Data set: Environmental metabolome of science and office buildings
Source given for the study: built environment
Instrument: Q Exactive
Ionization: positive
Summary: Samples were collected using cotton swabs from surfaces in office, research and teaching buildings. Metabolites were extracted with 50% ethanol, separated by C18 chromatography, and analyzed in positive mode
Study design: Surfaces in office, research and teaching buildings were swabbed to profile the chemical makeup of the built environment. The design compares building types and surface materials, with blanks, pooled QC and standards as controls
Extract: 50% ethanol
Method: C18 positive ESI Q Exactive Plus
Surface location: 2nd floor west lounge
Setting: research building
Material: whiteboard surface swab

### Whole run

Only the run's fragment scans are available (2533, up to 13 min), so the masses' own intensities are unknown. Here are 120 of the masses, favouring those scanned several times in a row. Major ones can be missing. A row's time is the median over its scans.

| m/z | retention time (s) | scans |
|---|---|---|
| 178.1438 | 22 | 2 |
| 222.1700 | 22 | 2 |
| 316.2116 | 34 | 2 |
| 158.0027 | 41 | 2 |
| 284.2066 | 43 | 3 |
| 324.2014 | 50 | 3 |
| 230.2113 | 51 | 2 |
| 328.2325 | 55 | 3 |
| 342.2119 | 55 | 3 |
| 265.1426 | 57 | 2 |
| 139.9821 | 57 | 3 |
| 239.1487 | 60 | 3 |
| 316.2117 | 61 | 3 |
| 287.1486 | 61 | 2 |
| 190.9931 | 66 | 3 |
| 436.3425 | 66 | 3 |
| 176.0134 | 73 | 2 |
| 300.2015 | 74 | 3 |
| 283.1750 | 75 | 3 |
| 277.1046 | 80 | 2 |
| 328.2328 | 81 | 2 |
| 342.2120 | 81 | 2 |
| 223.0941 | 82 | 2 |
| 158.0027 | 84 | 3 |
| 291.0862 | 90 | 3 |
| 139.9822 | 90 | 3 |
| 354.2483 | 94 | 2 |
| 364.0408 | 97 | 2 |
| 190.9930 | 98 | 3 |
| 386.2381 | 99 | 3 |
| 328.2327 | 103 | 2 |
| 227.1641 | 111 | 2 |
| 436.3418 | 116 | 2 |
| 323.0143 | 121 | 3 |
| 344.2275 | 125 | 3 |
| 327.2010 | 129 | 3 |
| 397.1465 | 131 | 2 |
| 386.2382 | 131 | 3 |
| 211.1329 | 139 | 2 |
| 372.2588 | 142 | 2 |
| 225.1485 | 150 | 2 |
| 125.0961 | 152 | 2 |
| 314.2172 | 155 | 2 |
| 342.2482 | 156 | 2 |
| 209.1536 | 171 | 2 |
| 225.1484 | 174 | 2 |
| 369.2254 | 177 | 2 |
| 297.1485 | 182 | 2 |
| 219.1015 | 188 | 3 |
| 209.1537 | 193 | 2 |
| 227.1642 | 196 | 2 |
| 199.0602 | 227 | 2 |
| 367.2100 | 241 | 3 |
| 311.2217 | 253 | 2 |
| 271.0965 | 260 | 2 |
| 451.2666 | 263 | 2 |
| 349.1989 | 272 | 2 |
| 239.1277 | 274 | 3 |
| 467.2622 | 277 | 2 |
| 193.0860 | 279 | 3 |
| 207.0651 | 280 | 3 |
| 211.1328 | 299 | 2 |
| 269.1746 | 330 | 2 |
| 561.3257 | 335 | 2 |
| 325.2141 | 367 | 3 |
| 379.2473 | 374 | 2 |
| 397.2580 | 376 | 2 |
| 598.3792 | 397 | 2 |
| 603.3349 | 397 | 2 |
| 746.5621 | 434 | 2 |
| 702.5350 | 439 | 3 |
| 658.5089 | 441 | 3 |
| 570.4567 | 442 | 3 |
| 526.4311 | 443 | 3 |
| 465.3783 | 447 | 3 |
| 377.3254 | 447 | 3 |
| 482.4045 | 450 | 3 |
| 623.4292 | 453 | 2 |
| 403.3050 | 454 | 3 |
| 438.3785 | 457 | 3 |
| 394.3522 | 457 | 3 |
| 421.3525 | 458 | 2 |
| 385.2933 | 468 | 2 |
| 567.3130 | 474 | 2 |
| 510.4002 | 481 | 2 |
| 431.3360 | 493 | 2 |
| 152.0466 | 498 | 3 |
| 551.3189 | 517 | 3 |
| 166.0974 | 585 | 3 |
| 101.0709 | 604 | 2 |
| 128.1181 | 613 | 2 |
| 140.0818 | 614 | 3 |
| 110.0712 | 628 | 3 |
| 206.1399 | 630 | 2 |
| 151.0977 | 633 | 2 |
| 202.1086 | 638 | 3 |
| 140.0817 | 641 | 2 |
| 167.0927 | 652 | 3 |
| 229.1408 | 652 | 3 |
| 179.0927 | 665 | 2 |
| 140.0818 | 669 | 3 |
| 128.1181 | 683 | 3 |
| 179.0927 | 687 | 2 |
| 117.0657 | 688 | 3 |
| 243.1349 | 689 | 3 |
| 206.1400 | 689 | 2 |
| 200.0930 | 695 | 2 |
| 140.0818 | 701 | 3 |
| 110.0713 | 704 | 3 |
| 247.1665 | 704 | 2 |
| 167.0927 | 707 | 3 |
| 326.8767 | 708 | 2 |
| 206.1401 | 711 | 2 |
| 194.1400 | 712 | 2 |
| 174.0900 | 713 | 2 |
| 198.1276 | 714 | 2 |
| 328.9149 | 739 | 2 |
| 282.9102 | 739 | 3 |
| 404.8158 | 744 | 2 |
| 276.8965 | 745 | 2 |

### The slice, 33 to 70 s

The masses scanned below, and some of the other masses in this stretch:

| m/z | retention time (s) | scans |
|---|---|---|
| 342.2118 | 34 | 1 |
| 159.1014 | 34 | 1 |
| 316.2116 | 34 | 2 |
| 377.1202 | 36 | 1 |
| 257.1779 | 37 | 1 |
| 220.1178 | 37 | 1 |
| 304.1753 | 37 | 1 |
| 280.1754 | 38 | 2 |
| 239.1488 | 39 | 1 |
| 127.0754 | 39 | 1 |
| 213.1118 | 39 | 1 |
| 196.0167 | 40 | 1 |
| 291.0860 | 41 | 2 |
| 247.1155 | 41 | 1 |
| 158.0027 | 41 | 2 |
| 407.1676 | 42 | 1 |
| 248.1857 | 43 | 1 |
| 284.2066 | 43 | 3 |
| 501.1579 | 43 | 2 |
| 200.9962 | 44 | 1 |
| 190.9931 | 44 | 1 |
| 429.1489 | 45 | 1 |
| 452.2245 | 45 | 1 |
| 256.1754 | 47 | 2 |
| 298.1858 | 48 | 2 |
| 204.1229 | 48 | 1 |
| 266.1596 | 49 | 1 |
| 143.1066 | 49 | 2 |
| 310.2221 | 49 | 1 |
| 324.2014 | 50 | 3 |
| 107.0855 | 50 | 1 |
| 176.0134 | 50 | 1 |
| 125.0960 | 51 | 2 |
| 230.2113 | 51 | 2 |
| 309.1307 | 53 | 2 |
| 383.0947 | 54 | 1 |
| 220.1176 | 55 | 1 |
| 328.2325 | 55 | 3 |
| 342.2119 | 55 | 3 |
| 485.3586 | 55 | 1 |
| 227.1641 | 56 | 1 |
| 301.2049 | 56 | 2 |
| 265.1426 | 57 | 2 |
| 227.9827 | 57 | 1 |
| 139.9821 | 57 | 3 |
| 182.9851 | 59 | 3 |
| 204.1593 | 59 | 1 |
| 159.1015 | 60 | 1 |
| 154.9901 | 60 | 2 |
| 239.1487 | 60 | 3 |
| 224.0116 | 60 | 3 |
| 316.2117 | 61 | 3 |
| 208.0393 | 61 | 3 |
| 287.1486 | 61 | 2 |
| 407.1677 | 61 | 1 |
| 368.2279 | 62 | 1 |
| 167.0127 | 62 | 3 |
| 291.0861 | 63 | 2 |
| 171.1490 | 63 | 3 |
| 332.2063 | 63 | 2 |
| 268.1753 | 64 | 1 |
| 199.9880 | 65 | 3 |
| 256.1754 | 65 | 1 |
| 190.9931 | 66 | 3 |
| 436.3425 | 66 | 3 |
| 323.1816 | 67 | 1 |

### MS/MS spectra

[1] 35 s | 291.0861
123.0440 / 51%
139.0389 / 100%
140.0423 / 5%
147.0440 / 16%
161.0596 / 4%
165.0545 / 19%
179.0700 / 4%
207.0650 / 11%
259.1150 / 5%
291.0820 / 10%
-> Putatively epicatechin (C15H14O6, [M+H]+): Oc1cc(O)c2c(c1)OC(c1ccc(O)c(O)c1)C(O)C2 Ambiguous: 3`,4,4`,5,7-Pentahydroxyflavan (Oc1cc(O)c2c(c1)OC(c1ccc(O)c(O)c1)CC2O) fits too. Compound class: Flavonoids.
Peak assignments: 123.0440 C7H7O2+ (loss of C8H8O4) | 139.0389 C7H7O3+ (loss of C8H8O3) | 147.0440 C9H7O2+ (loss of C6H8O4) | 161.0596 C10H9O2+ (loss of C5H6O4) | 165.0545 C9H9O3+ (loss of C6H6O3) | 179.0700 C10H11O3+ (loss of C5H4O3) | 207.0650 C11H11O4+ (loss of C4H4O2)

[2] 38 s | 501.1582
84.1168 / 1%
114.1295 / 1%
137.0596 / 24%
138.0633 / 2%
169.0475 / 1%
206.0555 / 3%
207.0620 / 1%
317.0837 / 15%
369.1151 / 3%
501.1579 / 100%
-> [M+Na]+ of C20H30O13; a weak lead is Kelampayoside A, COc1cc(OC2OC(COC3OCC(O)(CO)C3O)C(O)C(O)C2O)cc(OC)c1OC or something close to it. Estimated probability 0.60.
Possible structures for C20H30O13 [M+Na]+ (probability): Kelampayoside A, COc1cc(OC2OC(COC3OCC(O)(CO)C3O)C(O)C(O)C2O)cc(OC)c1OC, p=10% | COc1cc(OC2OC(COC3OCC(O)C(O)C3O)C(O)C(O)C2O)cc(OC)c1OC, p=5% | something else, p=85%
Peak assignments: 137.0596 C8H9O2+ | 169.0475 C6H10NaO4+ | 206.0555 C9H11NaO4+• | 317.0837 C11H18NaO9+ (loss of C9H12O4) | 369.1151 C15H22NaO9+ (loss of C5H8O4) | 501.1579 precursor

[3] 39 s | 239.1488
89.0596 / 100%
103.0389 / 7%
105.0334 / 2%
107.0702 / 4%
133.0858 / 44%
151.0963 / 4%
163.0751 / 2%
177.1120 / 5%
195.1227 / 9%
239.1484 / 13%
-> Ion formula C10H23O6+; adduct and structure open. Estimated probability 1.00. Class: Organooxygen compounds.
Peak assignments: 89.0596 C4H9O2+ (loss of C6H14O4) | 103.0389 C4H7O3+ | 107.0702 C4H11O3+ (loss of C6H12O3) | 133.0858 C6H13O3+ (loss of C4H10O3) | 151.0963 C6H15O4+ (loss of C4H8O2) | 177.1120 C8H17O4+ (loss of C2H6O2) | 195.1227 C8H19O5+ (loss of C2H4O) | 239.1484 precursor

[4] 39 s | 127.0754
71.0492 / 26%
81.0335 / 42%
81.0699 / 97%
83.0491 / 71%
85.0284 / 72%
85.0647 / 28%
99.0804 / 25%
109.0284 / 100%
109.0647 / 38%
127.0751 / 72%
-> Likely formula C7H10O2 ([M+H]+, ion C7H11O2+). Estimated probability 0.80.
Peak assignments: 71.0492 C4H7O+ (loss of C3H4O) | 81.0335 C5H5O+ (loss of C2H6O) | 81.0699 C6H9+ (loss of CH2O2) | 83.0491 C5H7O+ (loss of C2H4O) | 85.0284 C4H5O2+ (loss of C3H6) | 85.0647 C5H9O+ (loss of C2H2O) | 99.0804 C6H11O+ (loss of CO) | 109.0647 C7H9O+ (loss of H2O) | 127.0751 precursor

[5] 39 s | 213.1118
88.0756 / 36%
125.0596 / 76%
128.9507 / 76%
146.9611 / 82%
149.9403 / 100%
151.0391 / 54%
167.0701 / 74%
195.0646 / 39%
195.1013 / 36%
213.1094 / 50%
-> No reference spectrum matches. No confident formula. Precursor loses H2O to 195.1013, C2H6O to 167.0701. Small ions: 125.0596 C7H9O2+, 88.0756 C4H10NO+.

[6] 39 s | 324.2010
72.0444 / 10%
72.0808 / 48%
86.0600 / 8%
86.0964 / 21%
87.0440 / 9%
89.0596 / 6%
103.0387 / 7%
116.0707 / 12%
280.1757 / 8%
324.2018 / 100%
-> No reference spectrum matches. Ranked ion formulas (unconfirmed): C14H30NO7+, score 0.88. If C14H30NO7+: peaks explained: 280.1757 C12H26NO6+, 116.0707 C5H10NO2+, 103.0387 C4H7O3+, 89.0596 C4H9O2+, 87.0440 C4H7O2+, 86.0964 C5H12N+, 86.0600 C4H8NO+, 72.0808 C4H10N+, 72.0444 C3H6NO+.

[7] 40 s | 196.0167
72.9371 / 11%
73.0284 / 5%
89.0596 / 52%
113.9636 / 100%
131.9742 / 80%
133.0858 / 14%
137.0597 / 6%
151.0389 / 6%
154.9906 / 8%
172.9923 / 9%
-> Reads as metal adduct ion. Estimated probability 0.68.

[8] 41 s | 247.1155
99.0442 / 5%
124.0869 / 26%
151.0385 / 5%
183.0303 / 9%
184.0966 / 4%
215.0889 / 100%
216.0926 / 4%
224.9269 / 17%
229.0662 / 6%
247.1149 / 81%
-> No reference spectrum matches. No confident formula. Precursor loses CH4O to 215.0889. Small ions: 124.0869 C6H10N3+.

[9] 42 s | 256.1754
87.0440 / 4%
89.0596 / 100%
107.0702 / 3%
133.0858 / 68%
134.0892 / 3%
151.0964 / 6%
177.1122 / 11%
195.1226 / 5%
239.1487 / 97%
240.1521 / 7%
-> [M+NH4]+ of C10H22O6: pentaethylene glycol, OCCOCCOCCOCCOCCO. Estimated probability 0.90. Class: Organooxygen compounds.
Possible structures for C10H22O6 [M+NH4]+ (probability): pentaethylene glycol, OCCOCCOCCOCCOCCO, p=90% | something else, p=10%
Peak assignments: 87.0440 C4H7O2+ | 89.0596 C4H9O2+ | 133.0858 C6H13O3+ | 151.0964 C6H15O4+ (loss of C4H11NO2) | 177.1122 C8H17O4+ | 195.1226 C8H19O5+ (loss of C2H7NO) | 239.1487 C10H23O6+ (loss of NH3)

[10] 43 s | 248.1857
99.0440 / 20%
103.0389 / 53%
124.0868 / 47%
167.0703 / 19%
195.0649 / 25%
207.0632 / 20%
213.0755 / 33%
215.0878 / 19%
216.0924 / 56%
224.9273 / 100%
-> Best ion formula, uncertain: C12H26NO4+. A better scan would help confirm this. Some main peaks are unassigned, so the spectrum may be mixed.

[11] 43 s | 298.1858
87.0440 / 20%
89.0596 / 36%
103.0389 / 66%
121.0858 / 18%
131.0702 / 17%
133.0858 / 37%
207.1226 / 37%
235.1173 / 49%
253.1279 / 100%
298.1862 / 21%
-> Likely formula C12H24O7 ([M+NH4]+, ion C12H28NO7+). Estimated probability 0.97.
Possible structures for C12H24O7 [M+NH4]+ (probability): CCOC(=O)COCCOCCOCCOCCO, p=48% | something else, p=52%
Peak assignments: 87.0440 C4H7O2+ | 89.0596 C4H9O2+ | 103.0389 C4H7O3+ | 121.0858 C5H13O3+ (loss of C7H15NO4) | 131.0702 C6H11O3+ | 133.0858 C6H13O3+ (loss of C6H15NO4) | 207.1226 C9H19O5+ (loss of C3H9NO2) | 235.1173 C10H19O6+ | 253.1279 C10H21O7+ (loss of C2H7N) | 298.1862 precursor

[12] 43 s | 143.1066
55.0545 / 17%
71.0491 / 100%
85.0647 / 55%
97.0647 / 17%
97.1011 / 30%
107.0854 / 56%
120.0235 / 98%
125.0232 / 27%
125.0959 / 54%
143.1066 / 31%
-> Ion formula C8H15O2+; adduct and structure open. Estimated probability 1.00.
Peak assignments: 55.0545 C4H7+ (loss of C4H8O2) | 71.0491 C4H7O+ (loss of C4H8O) | 85.0647 C5H9O+ (loss of C3H6O) | 97.0647 C6H9O+ (loss of C2H6O) | 97.1011 C7H13+ (loss of CH2O2) | 107.0854 C8H11+ (loss of 2 H2O) | 125.0959 C8H13O+ (loss of H2O) | 143.1066 precursor

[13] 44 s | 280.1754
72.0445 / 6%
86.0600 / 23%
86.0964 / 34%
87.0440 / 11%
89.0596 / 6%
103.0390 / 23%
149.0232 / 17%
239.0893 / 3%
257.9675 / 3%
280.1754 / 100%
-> Best ion formula, uncertain: C12H26NO6+. Estimated probability 0.73.
Peak assignments: 72.0445 C3H6NO+ | 86.0600 C4H8NO+ (loss of C8H18O5) | 86.0964 C5H12N+ (loss of C7H14O6) | 87.0440 C4H7O2+ (loss of C8H19NO4) | 89.0596 C4H9O2+ (loss of C8H17NO4) | 103.0390 C4H7O3+ (loss of C8H19NO3) | 280.1754 precursor

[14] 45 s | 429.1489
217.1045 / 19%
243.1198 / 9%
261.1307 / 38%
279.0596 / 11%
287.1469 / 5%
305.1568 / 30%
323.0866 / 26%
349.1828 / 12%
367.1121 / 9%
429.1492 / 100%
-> Likely formula C14H31O11P ([M+Na]+, ion C14H31NaO11P+). Estimated probability 0.91. Class: Organic phosphoric acids and derivatives. This ion alone may not settle the call.
Peak assignments: 217.1045 C8H18NaO5+ | 243.1198 C10H20NaO5+ (loss of C4H11O6P) | 261.1307 C10H22NaO6+ (loss of C4H9O5P) | 279.0596 C8H17NaO7P+ (loss of C6H14O4) | 287.1469 C12H24NaO6+ (loss of C2H7O5P) | 305.1568 C12H26NaO7+ (loss of C2H5O4P) | 323.0866 C10H21NaO8P+ (loss of C4H10O3) | 349.1828 C14H30NaO8+ (loss of HPO3) | 367.1121 C12H25NaO9P+ (loss of C2H6O2) | 429.1492 precursor

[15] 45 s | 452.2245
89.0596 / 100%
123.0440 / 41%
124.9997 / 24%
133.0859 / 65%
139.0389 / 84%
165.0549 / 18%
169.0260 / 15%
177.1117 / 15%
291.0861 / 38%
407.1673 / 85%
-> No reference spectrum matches. Ranked ion formulas (unconfirmed): C21H35NNaO8+, score 0.09. Precursor loses C2H7N to 407.1673. Small ions: 139.0389 C7H7O3+, 133.0859 C6H13O3+, 123.0440 C7H7O2+, 89.0596 C4H9O2+. Possible markers: 133.0859 (polyethylene glycol unit), 89.0596 (polyethylene glycol unit).

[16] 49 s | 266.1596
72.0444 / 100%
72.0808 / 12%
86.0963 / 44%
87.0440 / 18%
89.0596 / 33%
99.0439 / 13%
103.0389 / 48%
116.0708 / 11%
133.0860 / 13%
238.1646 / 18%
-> Best ion formula, uncertain: C11H24NO6+. Estimated probability 0.83.
Peak assignments: 72.0444 C3H6NO+ (loss of C8H18O5) | 72.0808 C4H10N+ (loss of C7H14O6) | 86.0963 C5H12N+ (loss of C6H12O6) | 87.0440 C4H7O2+ (loss of C7H17NO4) | 89.0596 C4H9O2+ (loss of C7H15NO4) | 99.0439 C5H7O2+ | 103.0389 C4H7O3+ (loss of C7H17NO3) | 116.0708 C5H10NO2+ (loss of C6H14O4) | 133.0860 C6H13O3+ (loss of C5H11NO3) | 238.1646 C10H24NO5+ (loss of CO)

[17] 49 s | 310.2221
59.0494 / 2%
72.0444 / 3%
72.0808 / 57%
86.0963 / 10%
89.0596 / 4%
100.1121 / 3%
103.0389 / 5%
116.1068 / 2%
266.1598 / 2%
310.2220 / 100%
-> Best ion formula, uncertain: C14H32NO6+. Estimated probability 0.79.
Peak assignments: 72.0444 C3H6NO+ | 72.0808 C4H10N+ | 86.0963 C5H12N+ | 89.0596 C4H9O2+ | 100.1121 C6H14N+ | 103.0389 C4H7O3+ | 310.2220 precursor

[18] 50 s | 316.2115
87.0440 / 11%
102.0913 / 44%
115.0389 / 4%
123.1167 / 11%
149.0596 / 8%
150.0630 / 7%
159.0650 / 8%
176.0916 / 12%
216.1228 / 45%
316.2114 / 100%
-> Likely formula C16H29NO5 ([M+H]+, ion C16H30NO5+). Estimated probability 0.98.
Possible structures for C16H29NO5 [M+H]+ (probability): COC(=O)CCC(=O)OCCN1C(C)(C)CC(O)CC1(C)C, p=49% | C=C(CC(=O)OC)OOCCN1C(C)(C)CC(O)CC1(C)C, p=6% | COC(=O)CCC(=O)OCCN1C(C)(C)CCC(O)C1(C)C, p=3% | something else, p=42%
Peak assignments: 87.0440 C4H7O2+ | 102.0913 C5H12NO+ | 115.0389 C5H7O3+ | 123.1167 C9H15+ (loss of C7H15NO5) | 149.0596 C9H9O2+ | 159.0650 C7H11O4+ (loss of C9H19NO) | 176.0916 C7H14NO4+ (loss of C9H16O) | 216.1228 C10H18NO4+ (loss of C6H12O) | 316.2114 precursor

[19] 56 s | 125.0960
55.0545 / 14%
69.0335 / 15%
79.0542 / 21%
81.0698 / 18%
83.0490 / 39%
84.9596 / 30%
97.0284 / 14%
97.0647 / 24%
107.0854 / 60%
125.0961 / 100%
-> Ion formula C8H13O+; adduct and structure open. Possibly formed in the source. Estimated probability 1.00.
Peak assignments: 55.0545 C4H7+ (loss of C4H6O) | 69.0335 C4H5O+ (loss of C4H8) | 79.0542 C6H7+ (loss of C2H6O) | 81.0698 C6H9+ (loss of C2H4O) | 83.0490 C5H7O+ (loss of C3H6) | 97.0647 C6H9O+ (loss of C2H4) | 107.0854 C8H11+ (loss of H2O) | 125.0961 precursor

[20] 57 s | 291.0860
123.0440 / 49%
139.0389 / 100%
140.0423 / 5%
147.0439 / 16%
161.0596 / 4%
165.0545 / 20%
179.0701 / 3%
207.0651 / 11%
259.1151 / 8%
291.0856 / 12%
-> [M+H]+, C15H14O6, Oc1cc(O)c2c(c1)OC(c1ccc(O)c(O)c1)C(O)C2, epicatechin [level 2] The isomer 3`,4,4`,5,7-Pentahydroxyflavan (Oc1cc(O)c2c(c1)OC(c1ccc(O)c(O)c1)CC2O) fits about as well. (Flavonoids).
Peak assignments: 123.0440 C7H7O2+ (loss of C8H8O4) | 139.0389 C7H7O3+ (loss of C8H8O3) | 147.0439 C9H7O2+ (loss of C6H8O4) | 161.0596 C10H9O2+ (loss of C5H6O4) | 165.0545 C9H9O3+ (loss of C6H6O3) | 179.0701 C10H11O3+ (loss of C5H4O3) | 207.0651 C11H11O4+ (loss of C4H4O2) | 291.0856 precursor

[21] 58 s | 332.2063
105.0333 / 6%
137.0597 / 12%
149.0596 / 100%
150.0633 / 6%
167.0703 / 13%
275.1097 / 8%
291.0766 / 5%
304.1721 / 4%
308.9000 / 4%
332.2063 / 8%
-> Likely formula C16H26O6 ([M+NH4]+, ion C16H30NO6+). A better scan would help confirm this. Estimated probability 0.72.
Peak assignments: 105.0333 C7H5O+ | 137.0597 C8H9O2+ | 149.0596 C9H9O2+ | 167.0703 C9H11O3+ | 332.2063 precursor

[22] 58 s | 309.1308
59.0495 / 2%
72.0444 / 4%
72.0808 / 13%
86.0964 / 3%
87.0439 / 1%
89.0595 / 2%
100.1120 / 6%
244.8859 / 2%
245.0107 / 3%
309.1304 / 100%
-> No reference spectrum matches. No confident formula. Small ions: 100.1120 C6H14N+, 89.0595 C4H9O2+, 87.0439 C4H7O2+, 86.0964 C5H12N+, 72.0808 C4H10N+, 72.0444 C3H6NO+, 59.0495 C3H7O+. Possible markers: 86.0964 (leucine or isoleucine immonium).

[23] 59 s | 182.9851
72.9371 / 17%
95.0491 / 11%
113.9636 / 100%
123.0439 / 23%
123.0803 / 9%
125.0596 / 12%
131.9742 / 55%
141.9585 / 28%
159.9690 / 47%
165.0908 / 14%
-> Probably not a sample metabolite as such: iron adduct ion, FeC5H7N2O2+. A better scan would help confirm this. Estimated probability 0.92.

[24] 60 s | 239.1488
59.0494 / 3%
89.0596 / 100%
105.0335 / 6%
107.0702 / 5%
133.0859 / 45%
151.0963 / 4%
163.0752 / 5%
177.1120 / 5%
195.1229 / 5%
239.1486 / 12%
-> Likely pentaethylene glycol, OCCOCCOCCOCCOCCO or a close isomer (C10H22O6, [M+H]+). Estimated probability 0.73.
Possible structures for C10H22O6 [M+H]+ (probability): pentaethylene glycol, OCCOCCOCCOCCOCCO, p=40% | something else, p=60%
Peak assignments: 89.0596 C4H9O2+ (loss of C6H14O4) | 105.0335 C7H5O+ | 107.0702 C4H11O3+ (loss of C6H12O3) | 133.0859 C6H13O3+ (loss of C4H10O3) | 177.1120 C8H17O4+ (loss of C2H6O2) | 195.1229 C8H19O5+ (loss of C2H4O) | 239.1486 precursor

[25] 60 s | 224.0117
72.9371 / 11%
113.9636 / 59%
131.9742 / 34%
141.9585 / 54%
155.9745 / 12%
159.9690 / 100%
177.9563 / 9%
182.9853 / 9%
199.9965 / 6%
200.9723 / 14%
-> Probably not a sample metabolite as such: iron adduct ion, FeC7H10N3O2+. Estimated probability 0.86.

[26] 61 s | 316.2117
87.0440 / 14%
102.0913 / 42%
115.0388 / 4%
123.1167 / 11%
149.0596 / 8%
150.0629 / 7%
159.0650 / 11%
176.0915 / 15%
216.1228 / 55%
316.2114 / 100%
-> Likely formula C16H29NO5 ([M+H]+, ion C16H30NO5+). Estimated probability 0.98.
Possible structures for C16H29NO5 [M+H]+ (probability): COC(=O)CCC(=O)OCCN1C(C)(C)CC(O)CC1(C)C, p=49% | C=C(CC(=O)OC)OOCCN1C(C)(C)CC(O)CC1(C)C, p=6% | COC(=O)CCC(=O)OCCN1C(C)(C)CCC(O)C1(C)C, p=3% | something else, p=42%
Peak assignments: 87.0440 C4H7O2+ | 102.0913 C5H12NO+ | 115.0388 C5H7O3+ | 123.1167 C9H15+ (loss of C7H15NO5) | 149.0596 C9H9O2+ | 159.0650 C7H11O4+ (loss of C9H19NO) | 176.0915 C7H14NO4+ (loss of C9H16O) | 216.1228 C10H18NO4+ (loss of C6H12O) | 316.2114 precursor

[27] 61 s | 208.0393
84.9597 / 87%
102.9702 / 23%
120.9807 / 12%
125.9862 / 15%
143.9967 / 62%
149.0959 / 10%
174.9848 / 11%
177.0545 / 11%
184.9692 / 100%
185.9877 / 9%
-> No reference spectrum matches. No confident formula.

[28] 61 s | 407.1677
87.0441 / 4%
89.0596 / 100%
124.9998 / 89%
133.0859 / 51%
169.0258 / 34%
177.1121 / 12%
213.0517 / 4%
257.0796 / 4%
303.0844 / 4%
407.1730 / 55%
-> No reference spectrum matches. Ranked ion formulas (unconfirmed): C19H28NaO8+, score 0.32. Small ions: 133.0859 C6H13O3+, 89.0596 C4H9O2+. Possible markers: 133.0859 (polyethylene glycol unit), 89.0596 (polyethylene glycol unit).

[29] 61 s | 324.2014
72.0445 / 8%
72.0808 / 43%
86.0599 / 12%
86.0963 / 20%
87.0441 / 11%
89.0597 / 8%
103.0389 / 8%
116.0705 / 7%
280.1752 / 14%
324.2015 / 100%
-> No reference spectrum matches. Ranked ion formulas (unconfirmed): C14H30NO7+, score 0.79. If C14H30NO7+: assigned product ions: 280.1752 C12H26NO6+, 103.0389 C4H7O3+, 89.0597 C4H9O2+, 87.0441 C4H7O2+.

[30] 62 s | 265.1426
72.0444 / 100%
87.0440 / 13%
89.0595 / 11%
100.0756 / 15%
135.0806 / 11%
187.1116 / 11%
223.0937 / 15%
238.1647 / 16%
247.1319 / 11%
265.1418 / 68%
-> Best ion formula, uncertain: C15H21O4+.

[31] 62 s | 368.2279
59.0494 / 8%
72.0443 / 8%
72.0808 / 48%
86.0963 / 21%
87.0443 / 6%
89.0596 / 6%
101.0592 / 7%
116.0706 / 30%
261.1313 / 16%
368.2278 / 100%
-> Best ion formula, uncertain: C16H34NO8+. This ion alone may not settle the call. Estimated probability 0.58.
Peak assignments: 59.0494 C3H7O+ | 72.0443 C3H6NO+ | 72.0808 C4H10N+ | 86.0963 C5H12N+ | 87.0443 C4H7O2+ | 89.0596 C4H9O2+ | 101.0592 C5H9O2+ | 116.0706 C5H10NO2+ | 368.2278 precursor

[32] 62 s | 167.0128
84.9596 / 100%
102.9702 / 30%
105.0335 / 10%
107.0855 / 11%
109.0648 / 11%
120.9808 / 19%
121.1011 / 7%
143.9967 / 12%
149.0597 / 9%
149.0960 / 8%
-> Reads as inorganic or metal-containing ion. Estimated probability 0.80.

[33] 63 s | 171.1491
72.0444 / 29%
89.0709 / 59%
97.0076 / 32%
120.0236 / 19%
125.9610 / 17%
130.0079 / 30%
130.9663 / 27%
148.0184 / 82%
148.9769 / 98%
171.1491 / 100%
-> Best ion formula, uncertain: C9H19N2O+. A better scan would help confirm this. Some main peaks are unassigned, so the spectrum may be mixed.

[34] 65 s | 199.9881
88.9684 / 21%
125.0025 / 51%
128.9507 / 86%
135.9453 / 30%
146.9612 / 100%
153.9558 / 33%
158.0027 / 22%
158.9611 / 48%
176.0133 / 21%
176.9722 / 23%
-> Probably not a sample metabolite as such: iron adduct ion, FeC5H8N2O3+. Estimated probability 0.95.

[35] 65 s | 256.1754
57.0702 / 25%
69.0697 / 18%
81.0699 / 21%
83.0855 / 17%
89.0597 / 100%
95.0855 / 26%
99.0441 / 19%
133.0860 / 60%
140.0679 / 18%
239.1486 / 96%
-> Elutes with scan 24, and the two masses fit one molecule, C10H22O6, as [M+H]+ there and [M+NH4]+ here. Tentatively pentaethylene glycol, OCCOCCOCCOCCOCCO (C10H22O6, [M+NH4]+). Estimated probability 0.60.
Possible structures for C10H22O6 [M+NH4]+ (probability): pentaethylene glycol, OCCOCCOCCOCCOCCO, p=60% | something else, p=40%
Peak assignments: 57.0702 C4H9+ | 69.0697 C5H9+ | 81.0699 C6H9+ | 83.0855 C6H11+ | 89.0597 C4H9O2+ | 95.0855 C7H11+ | 99.0441 C5H7O2+ | 133.0860 C6H13O3+ | 239.1486 C10H23O6+ (loss of NH3)

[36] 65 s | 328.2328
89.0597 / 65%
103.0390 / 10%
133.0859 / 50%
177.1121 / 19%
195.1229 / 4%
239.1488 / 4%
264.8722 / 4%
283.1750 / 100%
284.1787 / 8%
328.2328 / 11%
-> Tentatively CCOCCOCCOCCOCCOCCOCCO (C14H30O7, [M+NH4]+). Estimated probability 0.62. Class: Organooxygen compounds.
Possible structures for C14H30O7 [M+NH4]+ (probability): CCOCCOCCOCCOCCOCCOCCO, p=62% | something else, p=38%
Peak assignments: 89.0597 C4H9O2+ | 103.0390 C4H7O3+ | 133.0859 C6H13O3+ | 177.1121 C8H17O4+ | 239.1488 C10H23O6+ (loss of C4H11NO) | 283.1750 C12H27O7+ (loss of C2H7N) | 328.2328 precursor

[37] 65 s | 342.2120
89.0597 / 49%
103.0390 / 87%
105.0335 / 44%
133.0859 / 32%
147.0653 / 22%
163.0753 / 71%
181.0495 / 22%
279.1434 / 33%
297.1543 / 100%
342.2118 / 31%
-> Likely formula C14H28O8 ([M+NH4]+, ion C14H32NO8+). Estimated probability 0.88.
Possible structures for C14H28O8 [M+NH4]+ (probability): CCOC(=O)COCCOCCOCCOCCOCCO, p=12% | something else, p=88%
Peak assignments: 89.0597 C4H9O2+ | 103.0390 C4H7O3+ | 105.0335 C7H5O+ | 133.0859 C6H13O3+ | 147.0653 C6H11O4+ | 163.0753 C10H11O2+ | 181.0495 C9H9O4+ | 279.1434 C12H23O7+ | 297.1543 C12H25O8+ (loss of C2H7N) | 342.2118 precursor

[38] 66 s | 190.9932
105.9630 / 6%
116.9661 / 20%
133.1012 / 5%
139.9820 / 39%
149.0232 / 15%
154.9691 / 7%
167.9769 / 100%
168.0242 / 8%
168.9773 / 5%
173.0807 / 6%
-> Reads as inorganic or metal-containing ion. Estimated probability 0.80.

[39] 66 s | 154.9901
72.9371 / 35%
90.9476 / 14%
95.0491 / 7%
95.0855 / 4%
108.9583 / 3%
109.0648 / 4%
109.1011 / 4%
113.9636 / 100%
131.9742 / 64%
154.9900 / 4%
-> Reads as inorganic or metal-containing ion. Estimated probability 0.80.

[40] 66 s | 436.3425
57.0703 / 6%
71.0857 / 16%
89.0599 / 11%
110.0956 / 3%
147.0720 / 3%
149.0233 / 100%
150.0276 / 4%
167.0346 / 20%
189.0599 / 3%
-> Likely formula C26H42O4 ([M+NH4]+, ion C26H46NO4+). Estimated probability 0.92. Class: Benzene and substituted derivatives.
Possible structures for C26H42O4 [M+NH4]+ (probability): Dinonyl phthalate, CCCCCCCCCOC(=O)c1ccccc1C(=O)OCCCCCCCCC, p=11% | Octyl decyl phthalate, CCCCCCCCCCOC(=O)c1ccccc1C(=O)OCCCCCCCC, p=5% | 1-O-heptyl 2-O-undecyl benzene-1,2-dicarboxylate, CCCCCCCCCCCOC(=O)c1ccccc1C(=O)OCCCCCCC, p=4% | bis(2-ethylheptyl) benzene-1,2-dicarboxylate, CCCCCC(CC)COC(=O)c1ccccc1C(=O)OCC(CC)CCCCC, p=3% | something else, p=77%
Peak assignments: 57.0703 C4H9+ | 71.0857 C5H11+ | 149.0233 C8H5O3+ | 167.0346 C8H7O4+

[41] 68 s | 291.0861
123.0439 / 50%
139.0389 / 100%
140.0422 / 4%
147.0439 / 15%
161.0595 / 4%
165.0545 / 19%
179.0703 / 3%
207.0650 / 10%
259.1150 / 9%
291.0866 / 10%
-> C15H14O6, seen as [M+H]+. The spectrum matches epicatechin, Oc1cc(O)c2c(c1)OC(c1ccc(O)c(O)c1)C(O)C2 (MSI level 2). Could also be 3`,4,4`,5,7-Pentahydroxyflavan (Oc1cc(O)c2c(c1)OC(c1ccc(O)c(O)c1)CC2O). Class: Phenylpropanoids and polyketides / Flavonoids.
Peak assignments: 123.0439 C7H7O2+ (loss of C8H8O4) | 139.0389 C7H7O3+ (loss of C8H8O3) | 147.0439 C9H7O2+ (loss of C6H8O4) | 161.0595 C10H9O2+ (loss of C5H6O4) | 165.0545 C9H9O3+ (loss of C6H6O3) | 179.0703 C10H11O3+ (loss of C5H4O3) | 207.0650 C11H11O4+ (loss of C4H4O2) | 291.0866 precursor

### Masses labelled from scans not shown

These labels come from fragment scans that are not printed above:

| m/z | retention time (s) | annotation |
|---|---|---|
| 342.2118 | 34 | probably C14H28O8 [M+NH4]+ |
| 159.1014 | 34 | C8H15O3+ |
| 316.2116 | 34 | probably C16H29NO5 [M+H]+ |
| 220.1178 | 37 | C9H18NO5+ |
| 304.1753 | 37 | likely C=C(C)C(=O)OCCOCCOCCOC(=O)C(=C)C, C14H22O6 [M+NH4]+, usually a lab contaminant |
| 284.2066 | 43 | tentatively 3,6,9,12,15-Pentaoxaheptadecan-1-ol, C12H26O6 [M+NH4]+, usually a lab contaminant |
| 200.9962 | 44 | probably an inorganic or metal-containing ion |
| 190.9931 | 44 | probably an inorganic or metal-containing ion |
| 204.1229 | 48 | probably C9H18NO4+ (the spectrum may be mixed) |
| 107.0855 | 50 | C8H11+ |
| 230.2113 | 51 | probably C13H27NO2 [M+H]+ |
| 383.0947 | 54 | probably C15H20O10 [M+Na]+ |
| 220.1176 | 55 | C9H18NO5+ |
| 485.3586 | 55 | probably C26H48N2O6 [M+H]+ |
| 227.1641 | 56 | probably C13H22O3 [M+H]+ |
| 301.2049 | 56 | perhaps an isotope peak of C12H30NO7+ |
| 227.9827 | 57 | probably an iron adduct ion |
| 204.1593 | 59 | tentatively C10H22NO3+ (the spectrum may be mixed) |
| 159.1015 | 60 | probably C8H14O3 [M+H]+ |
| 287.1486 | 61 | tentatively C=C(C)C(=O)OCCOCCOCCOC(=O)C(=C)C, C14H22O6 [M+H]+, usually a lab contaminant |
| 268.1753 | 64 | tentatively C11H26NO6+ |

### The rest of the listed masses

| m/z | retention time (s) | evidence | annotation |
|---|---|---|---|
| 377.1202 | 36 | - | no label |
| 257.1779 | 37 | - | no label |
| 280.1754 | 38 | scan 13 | tentatively C12H26NO6+, in a PEG-type series, so probably a contaminant |
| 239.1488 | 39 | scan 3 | C10H23O6+ |
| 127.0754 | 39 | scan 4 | probably C7H10O2 [M+H]+ |
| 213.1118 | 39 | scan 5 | no label |
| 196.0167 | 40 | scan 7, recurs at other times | probably a metal adduct ion (perhaps background, or a peak's tail) |
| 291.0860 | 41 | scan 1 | putatively epicatechin or an isomer, C15H14O6 [M+H]+ |
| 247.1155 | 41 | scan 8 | no label |
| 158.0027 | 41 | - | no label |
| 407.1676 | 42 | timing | probably [M+H]+ of the molecule that gives 429.1489 (C14H31O11P) |
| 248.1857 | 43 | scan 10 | tentatively C12H26NO4+ (the spectrum may be mixed) |
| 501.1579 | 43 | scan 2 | tentatively Kelampayoside A or an isomer, C20H30O13 [M+Na]+ |
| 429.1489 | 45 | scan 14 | probably C14H31O11P [M+Na]+ |
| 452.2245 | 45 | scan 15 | no label |
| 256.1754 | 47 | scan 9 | pentaethylene glycol, C10H22O6 [M+NH4]+, usually a lab contaminant |
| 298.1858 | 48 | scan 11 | probably C12H24O7 [M+NH4]+ |
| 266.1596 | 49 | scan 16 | tentatively C11H24NO6+ |
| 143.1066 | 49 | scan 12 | C8H15O2+ |
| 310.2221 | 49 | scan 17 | tentatively C14H32NO6+, in a PEG-type series, so probably a contaminant |
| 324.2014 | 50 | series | likely an ethoxylated polymer, in a series 44.026 Da apart in neutral mass |
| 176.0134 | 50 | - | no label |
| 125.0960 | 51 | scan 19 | C8H13O+ |
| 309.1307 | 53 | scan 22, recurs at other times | no label (perhaps background, or a peak's tail) |
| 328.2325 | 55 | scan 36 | tentatively CCOCCOCCOCCOCCOCCOCCO, C14H30O7 [M+NH4]+, usually a lab contaminant |
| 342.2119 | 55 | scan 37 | probably C14H28O8 [M+NH4]+ |
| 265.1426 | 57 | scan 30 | tentatively C15H21O4+ |
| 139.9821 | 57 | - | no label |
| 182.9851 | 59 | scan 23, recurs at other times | probably an iron adduct ion (perhaps background, or a peak's tail) |
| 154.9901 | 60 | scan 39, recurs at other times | probably an inorganic or metal-containing ion (perhaps background, or a peak's tail) |
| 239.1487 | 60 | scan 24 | likely pentaethylene glycol or an isomer, C10H22O6 [M+H]+, usually a lab contaminant |
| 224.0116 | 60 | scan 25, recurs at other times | probably an iron adduct ion (perhaps background, or a peak's tail) |
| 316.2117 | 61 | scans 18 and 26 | probably C16H29NO5 [M+H]+ |
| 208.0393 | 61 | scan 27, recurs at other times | no label (perhaps background, or a peak's tail) |
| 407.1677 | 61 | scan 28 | no label |
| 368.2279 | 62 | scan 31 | tentatively C16H34NO8+, in a PEG-type series, so probably a contaminant |
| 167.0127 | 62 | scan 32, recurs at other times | probably an inorganic or metal-containing ion (perhaps background, or a peak's tail) |
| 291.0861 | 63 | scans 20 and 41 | putatively epicatechin or an isomer, C15H14O6 [M+H]+ |
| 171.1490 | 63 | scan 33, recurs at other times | tentatively C9H19N2O+ (the spectrum may be mixed) (perhaps background, or a peak's tail) |
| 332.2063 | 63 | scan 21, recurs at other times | probably C16H26O6 [M+NH4]+ (perhaps background, or a peak's tail) |
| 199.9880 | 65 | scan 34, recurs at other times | probably an iron adduct ion (perhaps background, or a peak's tail) |
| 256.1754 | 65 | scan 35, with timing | probably [M+NH4]+ of the molecule that gives 239.1487 (likely pentaethylene glycol or an isomer), usually a lab contaminant |
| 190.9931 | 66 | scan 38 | probably an inorganic or metal-containing ion |
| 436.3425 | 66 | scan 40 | probably C26H42O4 [M+NH4]+ |
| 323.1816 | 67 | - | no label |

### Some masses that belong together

- At 45 s, 2 masses probably come from one molecule, C14H31O11P: 429.1489 [M+Na]+ and 407.1676 [M+H]+.
- At 60 s, 2 masses probably come from one molecule, likely pentaethylene glycol or an isomer (C10H22O6), usually a lab contaminant: 239.1487 [M+H]+ and 256.1754 [M+NH4]+.